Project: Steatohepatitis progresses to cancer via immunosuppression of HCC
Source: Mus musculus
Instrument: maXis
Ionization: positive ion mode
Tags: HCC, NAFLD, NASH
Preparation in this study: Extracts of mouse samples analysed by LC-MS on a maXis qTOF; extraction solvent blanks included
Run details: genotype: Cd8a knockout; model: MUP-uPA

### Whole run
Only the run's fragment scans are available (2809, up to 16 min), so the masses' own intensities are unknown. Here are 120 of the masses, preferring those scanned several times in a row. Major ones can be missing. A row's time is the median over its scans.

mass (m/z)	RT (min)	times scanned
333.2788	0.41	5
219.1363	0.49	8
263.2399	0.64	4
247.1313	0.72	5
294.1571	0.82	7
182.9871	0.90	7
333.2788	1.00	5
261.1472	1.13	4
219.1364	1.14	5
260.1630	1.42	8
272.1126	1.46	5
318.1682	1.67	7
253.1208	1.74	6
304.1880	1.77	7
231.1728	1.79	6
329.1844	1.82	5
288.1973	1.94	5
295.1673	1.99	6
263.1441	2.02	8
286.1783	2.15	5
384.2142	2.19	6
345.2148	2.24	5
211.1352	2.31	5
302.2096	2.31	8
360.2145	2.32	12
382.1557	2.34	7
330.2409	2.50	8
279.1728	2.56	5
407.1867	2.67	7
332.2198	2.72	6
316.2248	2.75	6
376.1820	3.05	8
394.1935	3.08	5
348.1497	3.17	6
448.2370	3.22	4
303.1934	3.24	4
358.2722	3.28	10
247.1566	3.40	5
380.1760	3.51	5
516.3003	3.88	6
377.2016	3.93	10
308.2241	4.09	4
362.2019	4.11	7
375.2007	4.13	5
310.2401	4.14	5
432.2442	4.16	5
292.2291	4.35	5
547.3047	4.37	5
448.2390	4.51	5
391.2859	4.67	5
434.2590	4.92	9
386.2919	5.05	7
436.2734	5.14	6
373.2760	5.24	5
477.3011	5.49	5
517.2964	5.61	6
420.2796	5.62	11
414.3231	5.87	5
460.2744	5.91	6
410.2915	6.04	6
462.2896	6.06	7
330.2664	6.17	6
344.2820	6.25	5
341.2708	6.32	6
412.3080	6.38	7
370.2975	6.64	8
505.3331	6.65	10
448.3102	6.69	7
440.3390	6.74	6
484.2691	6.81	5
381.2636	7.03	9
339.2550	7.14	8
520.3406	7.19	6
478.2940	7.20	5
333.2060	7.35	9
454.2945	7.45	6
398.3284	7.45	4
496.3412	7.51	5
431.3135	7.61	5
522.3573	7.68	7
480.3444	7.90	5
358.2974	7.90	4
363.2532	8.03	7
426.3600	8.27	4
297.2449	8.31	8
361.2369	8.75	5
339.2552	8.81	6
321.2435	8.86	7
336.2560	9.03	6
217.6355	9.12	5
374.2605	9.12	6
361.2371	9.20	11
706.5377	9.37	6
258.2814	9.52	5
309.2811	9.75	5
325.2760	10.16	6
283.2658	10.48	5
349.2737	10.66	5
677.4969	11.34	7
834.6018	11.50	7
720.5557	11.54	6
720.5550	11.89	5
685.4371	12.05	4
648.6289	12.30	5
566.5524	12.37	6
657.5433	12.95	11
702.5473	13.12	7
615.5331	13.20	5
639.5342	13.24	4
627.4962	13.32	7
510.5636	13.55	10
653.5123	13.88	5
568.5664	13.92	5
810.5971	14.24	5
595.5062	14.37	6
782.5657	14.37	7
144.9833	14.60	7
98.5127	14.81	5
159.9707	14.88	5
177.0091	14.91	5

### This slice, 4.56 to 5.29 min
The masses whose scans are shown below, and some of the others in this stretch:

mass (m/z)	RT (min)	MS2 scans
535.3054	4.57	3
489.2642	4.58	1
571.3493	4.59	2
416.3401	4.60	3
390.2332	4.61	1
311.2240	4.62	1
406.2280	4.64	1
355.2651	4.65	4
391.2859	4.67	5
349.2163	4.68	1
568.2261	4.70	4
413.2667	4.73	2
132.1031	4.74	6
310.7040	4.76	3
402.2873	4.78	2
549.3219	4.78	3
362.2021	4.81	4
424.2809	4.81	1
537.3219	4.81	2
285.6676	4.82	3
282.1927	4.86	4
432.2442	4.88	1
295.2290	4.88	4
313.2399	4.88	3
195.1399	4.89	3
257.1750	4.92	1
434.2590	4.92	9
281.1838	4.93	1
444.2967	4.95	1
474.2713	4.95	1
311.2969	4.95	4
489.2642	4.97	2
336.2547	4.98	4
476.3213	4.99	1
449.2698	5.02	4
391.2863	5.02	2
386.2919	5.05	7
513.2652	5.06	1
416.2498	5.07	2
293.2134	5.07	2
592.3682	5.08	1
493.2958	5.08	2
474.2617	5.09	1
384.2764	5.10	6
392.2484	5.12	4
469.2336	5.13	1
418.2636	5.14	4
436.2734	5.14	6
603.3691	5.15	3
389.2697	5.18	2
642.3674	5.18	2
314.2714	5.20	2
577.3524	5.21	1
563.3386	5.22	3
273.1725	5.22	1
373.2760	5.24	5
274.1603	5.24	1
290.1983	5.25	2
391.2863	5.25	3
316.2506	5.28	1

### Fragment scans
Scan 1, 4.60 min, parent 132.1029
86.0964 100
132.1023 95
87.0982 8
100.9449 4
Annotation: C6H14NO2+; most likely C6H13NO2 as [M+H]+. No structure assigned. (p = 0.84).
Annotated peaks: 86.0964 = C5H12N+ (CH2O2 lost) | 132.1023 = C6H14NO2+ precursor

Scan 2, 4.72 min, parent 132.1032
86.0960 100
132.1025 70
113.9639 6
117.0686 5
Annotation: C6H14NO2+; most likely C6H13NO2 as [M+H]+. No structure assigned. (p = 0.78).
Annotated peaks: 86.0960 = C5H12N+ (CH2O2 lost) | 132.1025 = C6H14NO2+ precursor
Ranked candidates for C6H13NO2 [M+H]+: 0.30 Leucine, CC(C)CC(N)C(=O)O | 0.04 Isoleucine, CCC(C)C(N)C(=O)O | 0.66 something else

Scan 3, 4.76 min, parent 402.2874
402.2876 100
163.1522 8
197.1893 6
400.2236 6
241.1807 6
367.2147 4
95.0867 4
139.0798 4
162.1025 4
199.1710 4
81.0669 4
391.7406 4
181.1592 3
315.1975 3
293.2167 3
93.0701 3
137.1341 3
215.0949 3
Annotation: Ion formula probably C21H40NO6+. A better scan would help confirm this.

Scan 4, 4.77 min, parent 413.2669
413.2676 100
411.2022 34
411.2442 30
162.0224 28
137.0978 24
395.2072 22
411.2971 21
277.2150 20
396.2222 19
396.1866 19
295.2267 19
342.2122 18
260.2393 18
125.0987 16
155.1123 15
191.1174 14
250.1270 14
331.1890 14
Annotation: Ion formula probably C24H38NaO4+. A better scan would help confirm this. Some main peaks are unassigned, so the spectrum may be mixed.

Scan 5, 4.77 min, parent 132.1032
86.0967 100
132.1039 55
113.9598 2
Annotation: C6H14NO2+; most likely C6H13NO2 as [M+H]+. No structure assigned. (p = 0.76). Class: Carboxylic acids and derivatives.
Annotated peaks: 86.0967 = C5H12N+ (CH2O2 lost) | 132.1039 = C6H14NO2+ precursor
Ranked candidates for C6H13NO2 [M+H]+: 0.13 Isoleucine, CCC(C)C(N)C(=O)O | 0.05 Leucine, CC(C)CC(N)C(=O)O | 0.82 something else

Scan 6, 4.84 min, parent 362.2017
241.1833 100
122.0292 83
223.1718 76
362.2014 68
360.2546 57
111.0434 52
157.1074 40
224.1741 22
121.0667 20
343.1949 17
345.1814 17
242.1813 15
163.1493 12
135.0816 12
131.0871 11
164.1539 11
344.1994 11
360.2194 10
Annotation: C17H32NO5S+; most likely C17H31NO5S as [M+H]+. No structure assigned. (p = 0.92).
Annotated peaks: 111.0434 = C6H7O2+ | 121.0667 = C8H9O+ | 122.0292 = C3H8NO2S+ | 131.0871 = C10H11+ | 135.0816 = C9H11O+ | 157.1074 = C9H17S+ | 163.1493 = C12H19+ | 223.1718 = C14H23O2+ | 241.1833 = C14H25O3+ | 362.2014 = C17H32NO5S+ precursor

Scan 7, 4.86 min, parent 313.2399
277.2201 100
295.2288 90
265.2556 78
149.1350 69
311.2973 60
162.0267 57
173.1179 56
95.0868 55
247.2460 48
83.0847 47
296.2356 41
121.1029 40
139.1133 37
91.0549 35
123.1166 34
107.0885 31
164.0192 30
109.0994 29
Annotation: Ion formula probably C18H33O4+. (p = 0.68).
Annotated peaks: 83.0847 = C6H11+ | 91.0549 = C7H7+ | 95.0868 = C7H11+ | 121.1029 = C9H13+ | 123.1166 = C9H15+ | 139.1133 = C9H15O+ | 149.1350 = C11H17+ | 173.1179 = C9H17O3+ | 277.2201 = C18H29O2+ (2 H2O lost) | 295.2288 = C18H31O3+ (H2O lost)

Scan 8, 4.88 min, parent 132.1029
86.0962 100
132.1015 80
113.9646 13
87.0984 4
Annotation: [M+H]+ of C6H13NO2; a weak lead is Leucine, CC(C)CC(N)C(=O)O or something close to it. (p = 0.53). Class: Carboxylic acids and derivatives. A better scan would help confirm this.
Annotated peaks: 86.0962 = C5H12N+ (CH2O2 lost) | 132.1015 = C6H14NO2+ precursor

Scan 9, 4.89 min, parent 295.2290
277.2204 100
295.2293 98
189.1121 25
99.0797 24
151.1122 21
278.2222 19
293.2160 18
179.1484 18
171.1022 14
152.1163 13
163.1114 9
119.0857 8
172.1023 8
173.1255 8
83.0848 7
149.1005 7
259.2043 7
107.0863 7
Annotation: Ion formula probably C18H31O3+. (p = 0.86).
Annotated peaks: 83.0848 = C6H11+ | 99.0797 = C6H11O+ | 107.0863 = C8H11+ | 119.0857 = C9H11+ | 151.1122 = C10H15O+ | 163.1114 = C11H15O+ | 171.1022 = C9H15O3+ | 259.2043 = C18H27O+ (2 H2O lost) | 277.2204 = C18H29O2+ (H2O lost) | 295.2293 = C18H31O3+ precursor

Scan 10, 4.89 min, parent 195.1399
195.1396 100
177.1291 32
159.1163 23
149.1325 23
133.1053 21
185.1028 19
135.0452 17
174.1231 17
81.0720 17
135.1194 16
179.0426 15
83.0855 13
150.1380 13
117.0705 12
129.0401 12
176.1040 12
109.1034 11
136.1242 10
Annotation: Ion formula probably C12H19O2+.

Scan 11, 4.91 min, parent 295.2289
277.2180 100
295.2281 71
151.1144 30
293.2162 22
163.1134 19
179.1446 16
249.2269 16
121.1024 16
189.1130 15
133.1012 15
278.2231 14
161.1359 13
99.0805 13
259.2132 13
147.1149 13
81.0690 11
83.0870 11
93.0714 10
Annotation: Ion formula C18H31O3+; adduct and structure open. (p = 0.97).
Annotated peaks: 81.0690 = C6H9+ | 83.0870 = C6H11+ | 93.0714 = C7H9+ | 99.0805 = C6H11O+ | 121.1024 = C9H13+ | 133.1012 = C10H13+ | 151.1144 = C10H15O+ | 163.1134 = C11H15O+ | 179.1446 = C12H19O+ | 277.2180 = C18H29O2+ (H2O lost) | 295.2281 = C18H31O3+ precursor

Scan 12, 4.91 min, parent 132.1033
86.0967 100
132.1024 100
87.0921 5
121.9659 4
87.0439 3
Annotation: C6H14NO2+; most likely C6H13NO2 as [M+H]+. No structure assigned. (p = 0.98). Class: Carboxylic acids and derivatives.
Annotated peaks: 86.0967 = C5H12N+ (CH2O2 lost) | 132.1024 = C6H14NO2+ precursor
Ranked candidates for C6H13NO2 [M+H]+: 0.25 Leucine, CC(C)CC(N)C(=O)O | 0.08 Isoleucine, CCC(C)C(N)C(=O)O | 0.67 something else

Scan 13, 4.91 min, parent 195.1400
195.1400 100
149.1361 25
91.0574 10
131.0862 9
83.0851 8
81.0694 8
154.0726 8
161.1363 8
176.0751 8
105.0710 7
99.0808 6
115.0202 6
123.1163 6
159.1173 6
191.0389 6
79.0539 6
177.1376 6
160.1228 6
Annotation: Ion formula probably C12H19O2+. A better scan would help confirm this.

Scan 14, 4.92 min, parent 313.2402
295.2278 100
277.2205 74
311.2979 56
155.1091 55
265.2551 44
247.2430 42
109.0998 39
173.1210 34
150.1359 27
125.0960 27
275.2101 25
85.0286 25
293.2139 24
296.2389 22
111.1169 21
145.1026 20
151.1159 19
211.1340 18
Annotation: Ion formula probably C18H33O4+. (p = 0.68).
Annotated peaks: 85.0286 = C4H5O2+ | 111.1169 = C8H15+ | 125.0960 = C8H13O+ | 145.1026 = C11H13+ | 155.1091 = C9H15O2+ | 211.1340 = C12H19O3+ | 277.2205 = C18H29O2+ (2 H2O lost) | 295.2278 = C18H31O3+ (H2O lost)

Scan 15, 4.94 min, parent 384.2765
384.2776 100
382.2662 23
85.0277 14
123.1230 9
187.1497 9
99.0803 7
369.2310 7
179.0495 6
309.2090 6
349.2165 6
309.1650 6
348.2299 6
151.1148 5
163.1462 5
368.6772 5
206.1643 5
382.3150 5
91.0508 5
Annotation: Ion formula probably C21H38NO5+. A better scan would help confirm this.

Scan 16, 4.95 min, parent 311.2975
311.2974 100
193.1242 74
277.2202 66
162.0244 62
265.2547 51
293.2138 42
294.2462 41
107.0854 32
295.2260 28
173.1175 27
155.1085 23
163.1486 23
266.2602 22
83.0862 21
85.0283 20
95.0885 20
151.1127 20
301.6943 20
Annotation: Ion formula probably C20H39O2+. A better scan would help confirm this. Some main peaks are unassigned, so the spectrum may be mixed.

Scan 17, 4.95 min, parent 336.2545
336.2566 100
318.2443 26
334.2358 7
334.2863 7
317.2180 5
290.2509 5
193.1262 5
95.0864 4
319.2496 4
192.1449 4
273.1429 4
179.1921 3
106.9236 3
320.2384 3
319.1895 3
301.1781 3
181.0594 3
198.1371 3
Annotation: Ion formula probably C20H34NO3+.

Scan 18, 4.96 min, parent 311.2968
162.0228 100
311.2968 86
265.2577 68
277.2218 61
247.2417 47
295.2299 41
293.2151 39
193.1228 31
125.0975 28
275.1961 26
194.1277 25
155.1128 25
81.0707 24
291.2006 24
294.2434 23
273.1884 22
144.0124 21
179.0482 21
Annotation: Ion formula probably C20H39O2+. A better scan would help confirm this. Some main peaks are unassigned, so the spectrum may be mixed.

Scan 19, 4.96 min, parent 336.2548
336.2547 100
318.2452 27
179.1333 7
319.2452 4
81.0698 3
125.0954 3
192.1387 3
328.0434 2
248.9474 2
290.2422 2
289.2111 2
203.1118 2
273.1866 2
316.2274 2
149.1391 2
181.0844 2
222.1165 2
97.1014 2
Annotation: Ion formula probably C20H34NO3+. (p = 0.69).
Annotated peaks: 81.0698 = C6H9+ | 97.1014 = C7H13+ | 125.0954 = C8H13O+ | 192.1387 = C12H18NO+ | 222.1165 = C12H16NO3+ | 273.1866 = C18H25O2+ | 318.2452 = C20H32NO2+ (H2O lost) | 336.2547 = C20H34NO3+ precursor

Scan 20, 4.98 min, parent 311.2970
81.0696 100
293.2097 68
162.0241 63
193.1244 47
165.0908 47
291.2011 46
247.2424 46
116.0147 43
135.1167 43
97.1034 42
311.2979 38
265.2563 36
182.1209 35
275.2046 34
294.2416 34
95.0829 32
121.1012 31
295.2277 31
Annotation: Ion formula probably C20H39O2+. A better scan would help confirm this.

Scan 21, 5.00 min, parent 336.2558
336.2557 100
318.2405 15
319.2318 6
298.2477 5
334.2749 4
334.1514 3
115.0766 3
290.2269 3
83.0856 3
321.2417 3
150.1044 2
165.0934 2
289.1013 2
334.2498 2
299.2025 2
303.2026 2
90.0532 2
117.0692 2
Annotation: Ion formula probably C20H34NO3+.

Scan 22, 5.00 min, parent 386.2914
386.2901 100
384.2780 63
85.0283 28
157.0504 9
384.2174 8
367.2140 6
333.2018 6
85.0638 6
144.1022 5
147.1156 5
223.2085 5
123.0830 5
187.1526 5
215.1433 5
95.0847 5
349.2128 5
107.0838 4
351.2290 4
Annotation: Ion formula probably C21H40NO5+. A better scan would help confirm this.

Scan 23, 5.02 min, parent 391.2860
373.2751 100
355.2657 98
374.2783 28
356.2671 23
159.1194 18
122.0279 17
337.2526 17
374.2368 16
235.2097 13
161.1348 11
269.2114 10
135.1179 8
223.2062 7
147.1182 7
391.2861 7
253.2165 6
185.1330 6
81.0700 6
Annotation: Ion formula C24H39O4+; adduct and structure open. (p = 1.00).
Annotated peaks: 81.0700 = C6H9+ | 135.1179 = C10H15+ | 147.1182 = C11H15+ | 159.1194 = C12H15+ | 161.1348 = C12H17+ | 185.1330 = C14H17+ | 223.2062 = C15H27O+ | 235.2097 = C16H27O+ | 253.2165 = C16H29O2+ | 269.2114 = C16H29O3+ | 337.2526 = C24H33O+ (3 H2O lost) | 355.2657 = C24H35O2+ (2 H2O lost) | 373.2751 = C24H37O3+ (H2O lost) | 391.2861 = C24H39O4+ precursor
Ranked candidates: 0.06 3beta-Hydroxy-11-oxo-5beta-cholan-24-oic Acid, CC(CCC(=O)O)C1CCC2C3CCC4CC(O)CCC4(C)C3C(=O)CC12C as [M+H]+ | 0.04 cholic acid, CC(CCC(=O)O)C1CCC2C3C(O)CC4CC(O)CCC4(C)C3CC(O)C12C as [M+H-H2O]+ | 0.04 3a,7k-chenodeoxy-cholic-acid, CC(CCC(=O)O)C1CCC2C3C(=O)CC4CC(O)CCC4(C)C3CCC12C as [M+H]+ | 0.86 something else

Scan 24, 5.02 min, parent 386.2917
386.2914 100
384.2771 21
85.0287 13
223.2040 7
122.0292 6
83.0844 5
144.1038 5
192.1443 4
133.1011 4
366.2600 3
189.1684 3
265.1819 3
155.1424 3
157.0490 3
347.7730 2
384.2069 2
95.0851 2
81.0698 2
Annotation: Ion formula C21H40NO5+; adduct and structure open. A better scan would help confirm this.

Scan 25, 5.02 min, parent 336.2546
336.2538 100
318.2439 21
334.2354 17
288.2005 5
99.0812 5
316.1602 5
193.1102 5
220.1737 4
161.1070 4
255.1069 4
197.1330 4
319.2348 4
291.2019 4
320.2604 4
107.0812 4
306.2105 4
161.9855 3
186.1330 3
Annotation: Ion formula probably C20H34NO3+.

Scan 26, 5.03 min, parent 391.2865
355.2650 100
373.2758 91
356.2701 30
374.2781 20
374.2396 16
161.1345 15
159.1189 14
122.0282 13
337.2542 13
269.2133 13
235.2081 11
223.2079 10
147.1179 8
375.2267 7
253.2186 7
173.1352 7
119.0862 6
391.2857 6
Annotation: Ion formula C24H39O4+; adduct and structure open. (p = 1.00). Class: Steroids and steroid derivatives.
Annotated peaks: 119.0862 = C9H11+ | 147.1179 = C11H15+ | 159.1189 = C12H15+ | 161.1345 = C12H17+ | 173.1352 = C13H17+ | 223.2079 = C15H27O+ | 235.2081 = C16H27O+ | 253.2186 = C16H29O2+ | 269.2133 = C16H29O3+ | 337.2542 = C24H33O+ (3 H2O lost) | 355.2650 = C24H35O2+ (2 H2O lost) | 373.2758 = C24H37O3+ (H2O lost) | 391.2857 = C24H39O4+ precursor
Ranked candidates: 0.06 3beta-Hydroxy-11-oxo-5beta-cholan-24-oic Acid, CC(CCC(=O)O)C1CCC2C3CCC4CC(O)CCC4(C)C3C(=O)CC12C as [M+H]+ | 0.04 cholic acid, CC(CCC(=O)O)C1CCC2C3C(O)CC4CC(O)CCC4(C)C3CC(O)C12C as [M+H-H2O]+ | 0.04 3a,7k-chenodeoxy-cholic-acid, CC(CCC(=O)O)C1CCC2C3C(=O)CC4CC(O)CCC4(C)C3CCC12C as [M+H]+ | 0.86 something else

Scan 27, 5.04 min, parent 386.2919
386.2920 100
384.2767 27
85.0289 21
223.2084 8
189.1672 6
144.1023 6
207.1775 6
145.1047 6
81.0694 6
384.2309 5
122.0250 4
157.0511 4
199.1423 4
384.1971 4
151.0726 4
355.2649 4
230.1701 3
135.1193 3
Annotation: Ion formula probably C21H40NO5+.

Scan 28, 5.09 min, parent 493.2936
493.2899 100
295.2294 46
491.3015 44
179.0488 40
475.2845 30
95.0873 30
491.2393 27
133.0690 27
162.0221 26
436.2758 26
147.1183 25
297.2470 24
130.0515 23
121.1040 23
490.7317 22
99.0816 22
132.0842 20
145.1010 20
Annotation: Ion formula probably C29H42NaO5+. This ion alone may not settle the call.

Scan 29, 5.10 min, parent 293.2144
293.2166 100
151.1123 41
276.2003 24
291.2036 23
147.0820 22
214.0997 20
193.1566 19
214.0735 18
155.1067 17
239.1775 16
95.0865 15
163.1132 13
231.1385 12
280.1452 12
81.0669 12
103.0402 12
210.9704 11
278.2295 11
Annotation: Ion formula probably C18H29O3+. A better scan would help confirm this.

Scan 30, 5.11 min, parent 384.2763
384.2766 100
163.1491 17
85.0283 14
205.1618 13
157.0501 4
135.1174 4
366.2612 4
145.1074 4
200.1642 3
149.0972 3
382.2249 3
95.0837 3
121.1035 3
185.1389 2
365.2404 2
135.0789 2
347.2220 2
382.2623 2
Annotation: Ion formula probably C21H38NO5+. (p = 0.64).
Annotated peaks: 85.0283 = C4H5O2+ | 121.1035 = C9H13+ | 135.1174 = C10H15+ | 149.0972 = C10H13O+ | 157.0501 = C7H9O4+ | 163.1491 = C12H19+ | 200.1642 = C11H22NO2+ | 205.1618 = C14H21O+ | 384.2766 = C21H38NO5+ precursor

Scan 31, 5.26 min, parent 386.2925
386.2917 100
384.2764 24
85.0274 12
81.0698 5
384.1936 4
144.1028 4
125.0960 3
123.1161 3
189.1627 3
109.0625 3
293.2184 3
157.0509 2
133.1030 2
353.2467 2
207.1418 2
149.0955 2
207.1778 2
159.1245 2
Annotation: Ion formula probably C21H40NO5+. A better scan would help confirm this.

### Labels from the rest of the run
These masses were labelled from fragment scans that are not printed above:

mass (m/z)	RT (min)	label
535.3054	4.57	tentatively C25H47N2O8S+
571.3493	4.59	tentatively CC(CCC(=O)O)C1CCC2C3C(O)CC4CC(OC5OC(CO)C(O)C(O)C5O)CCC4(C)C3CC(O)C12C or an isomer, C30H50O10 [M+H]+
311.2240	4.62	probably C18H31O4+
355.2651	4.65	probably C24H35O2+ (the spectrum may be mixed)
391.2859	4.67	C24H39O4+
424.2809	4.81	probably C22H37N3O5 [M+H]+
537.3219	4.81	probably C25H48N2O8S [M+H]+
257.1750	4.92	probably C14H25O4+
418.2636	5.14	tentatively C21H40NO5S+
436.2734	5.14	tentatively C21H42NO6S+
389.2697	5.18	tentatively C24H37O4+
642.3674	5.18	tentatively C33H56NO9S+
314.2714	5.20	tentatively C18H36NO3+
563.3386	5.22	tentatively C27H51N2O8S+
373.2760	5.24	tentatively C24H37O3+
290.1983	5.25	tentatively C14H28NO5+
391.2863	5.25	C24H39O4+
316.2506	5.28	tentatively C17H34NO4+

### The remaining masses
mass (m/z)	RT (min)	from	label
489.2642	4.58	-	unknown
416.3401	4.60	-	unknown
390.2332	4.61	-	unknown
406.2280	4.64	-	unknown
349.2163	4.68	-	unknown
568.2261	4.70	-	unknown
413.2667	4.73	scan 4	tentatively C24H38NaO4+ (the spectrum may be mixed)
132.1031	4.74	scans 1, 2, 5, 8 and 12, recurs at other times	tentatively Leucine or an isomer, C6H13NO2 [M+H]+ (perhaps background, or a peak's tail)
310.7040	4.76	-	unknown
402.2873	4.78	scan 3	tentatively C21H40NO6+
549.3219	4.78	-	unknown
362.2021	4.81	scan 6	probably C17H31NO5S [M+H]+
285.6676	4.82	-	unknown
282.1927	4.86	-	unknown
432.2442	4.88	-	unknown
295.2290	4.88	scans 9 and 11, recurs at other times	tentatively C18H31O3+ (perhaps background, or a peak's tail)
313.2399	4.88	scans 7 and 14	tentatively C18H33O4+
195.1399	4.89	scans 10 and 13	tentatively C12H19O2+
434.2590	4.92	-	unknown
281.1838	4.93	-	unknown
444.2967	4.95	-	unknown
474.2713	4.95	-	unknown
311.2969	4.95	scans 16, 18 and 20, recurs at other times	tentatively C20H39O2+ (the spectrum may be mixed) (perhaps background, or a peak's tail)
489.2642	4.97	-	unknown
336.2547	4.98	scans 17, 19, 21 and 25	tentatively C20H34NO3+
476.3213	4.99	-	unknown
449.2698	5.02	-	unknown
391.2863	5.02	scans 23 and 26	C24H39O4+
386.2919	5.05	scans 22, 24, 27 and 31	tentatively C21H40NO5+
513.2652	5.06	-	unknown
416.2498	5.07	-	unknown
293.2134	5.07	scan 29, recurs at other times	tentatively C18H29O3+ (perhaps background, or a peak's tail)
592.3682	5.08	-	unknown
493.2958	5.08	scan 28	tentatively C29H42NaO5+
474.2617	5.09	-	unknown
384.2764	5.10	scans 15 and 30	tentatively C21H38NO5+
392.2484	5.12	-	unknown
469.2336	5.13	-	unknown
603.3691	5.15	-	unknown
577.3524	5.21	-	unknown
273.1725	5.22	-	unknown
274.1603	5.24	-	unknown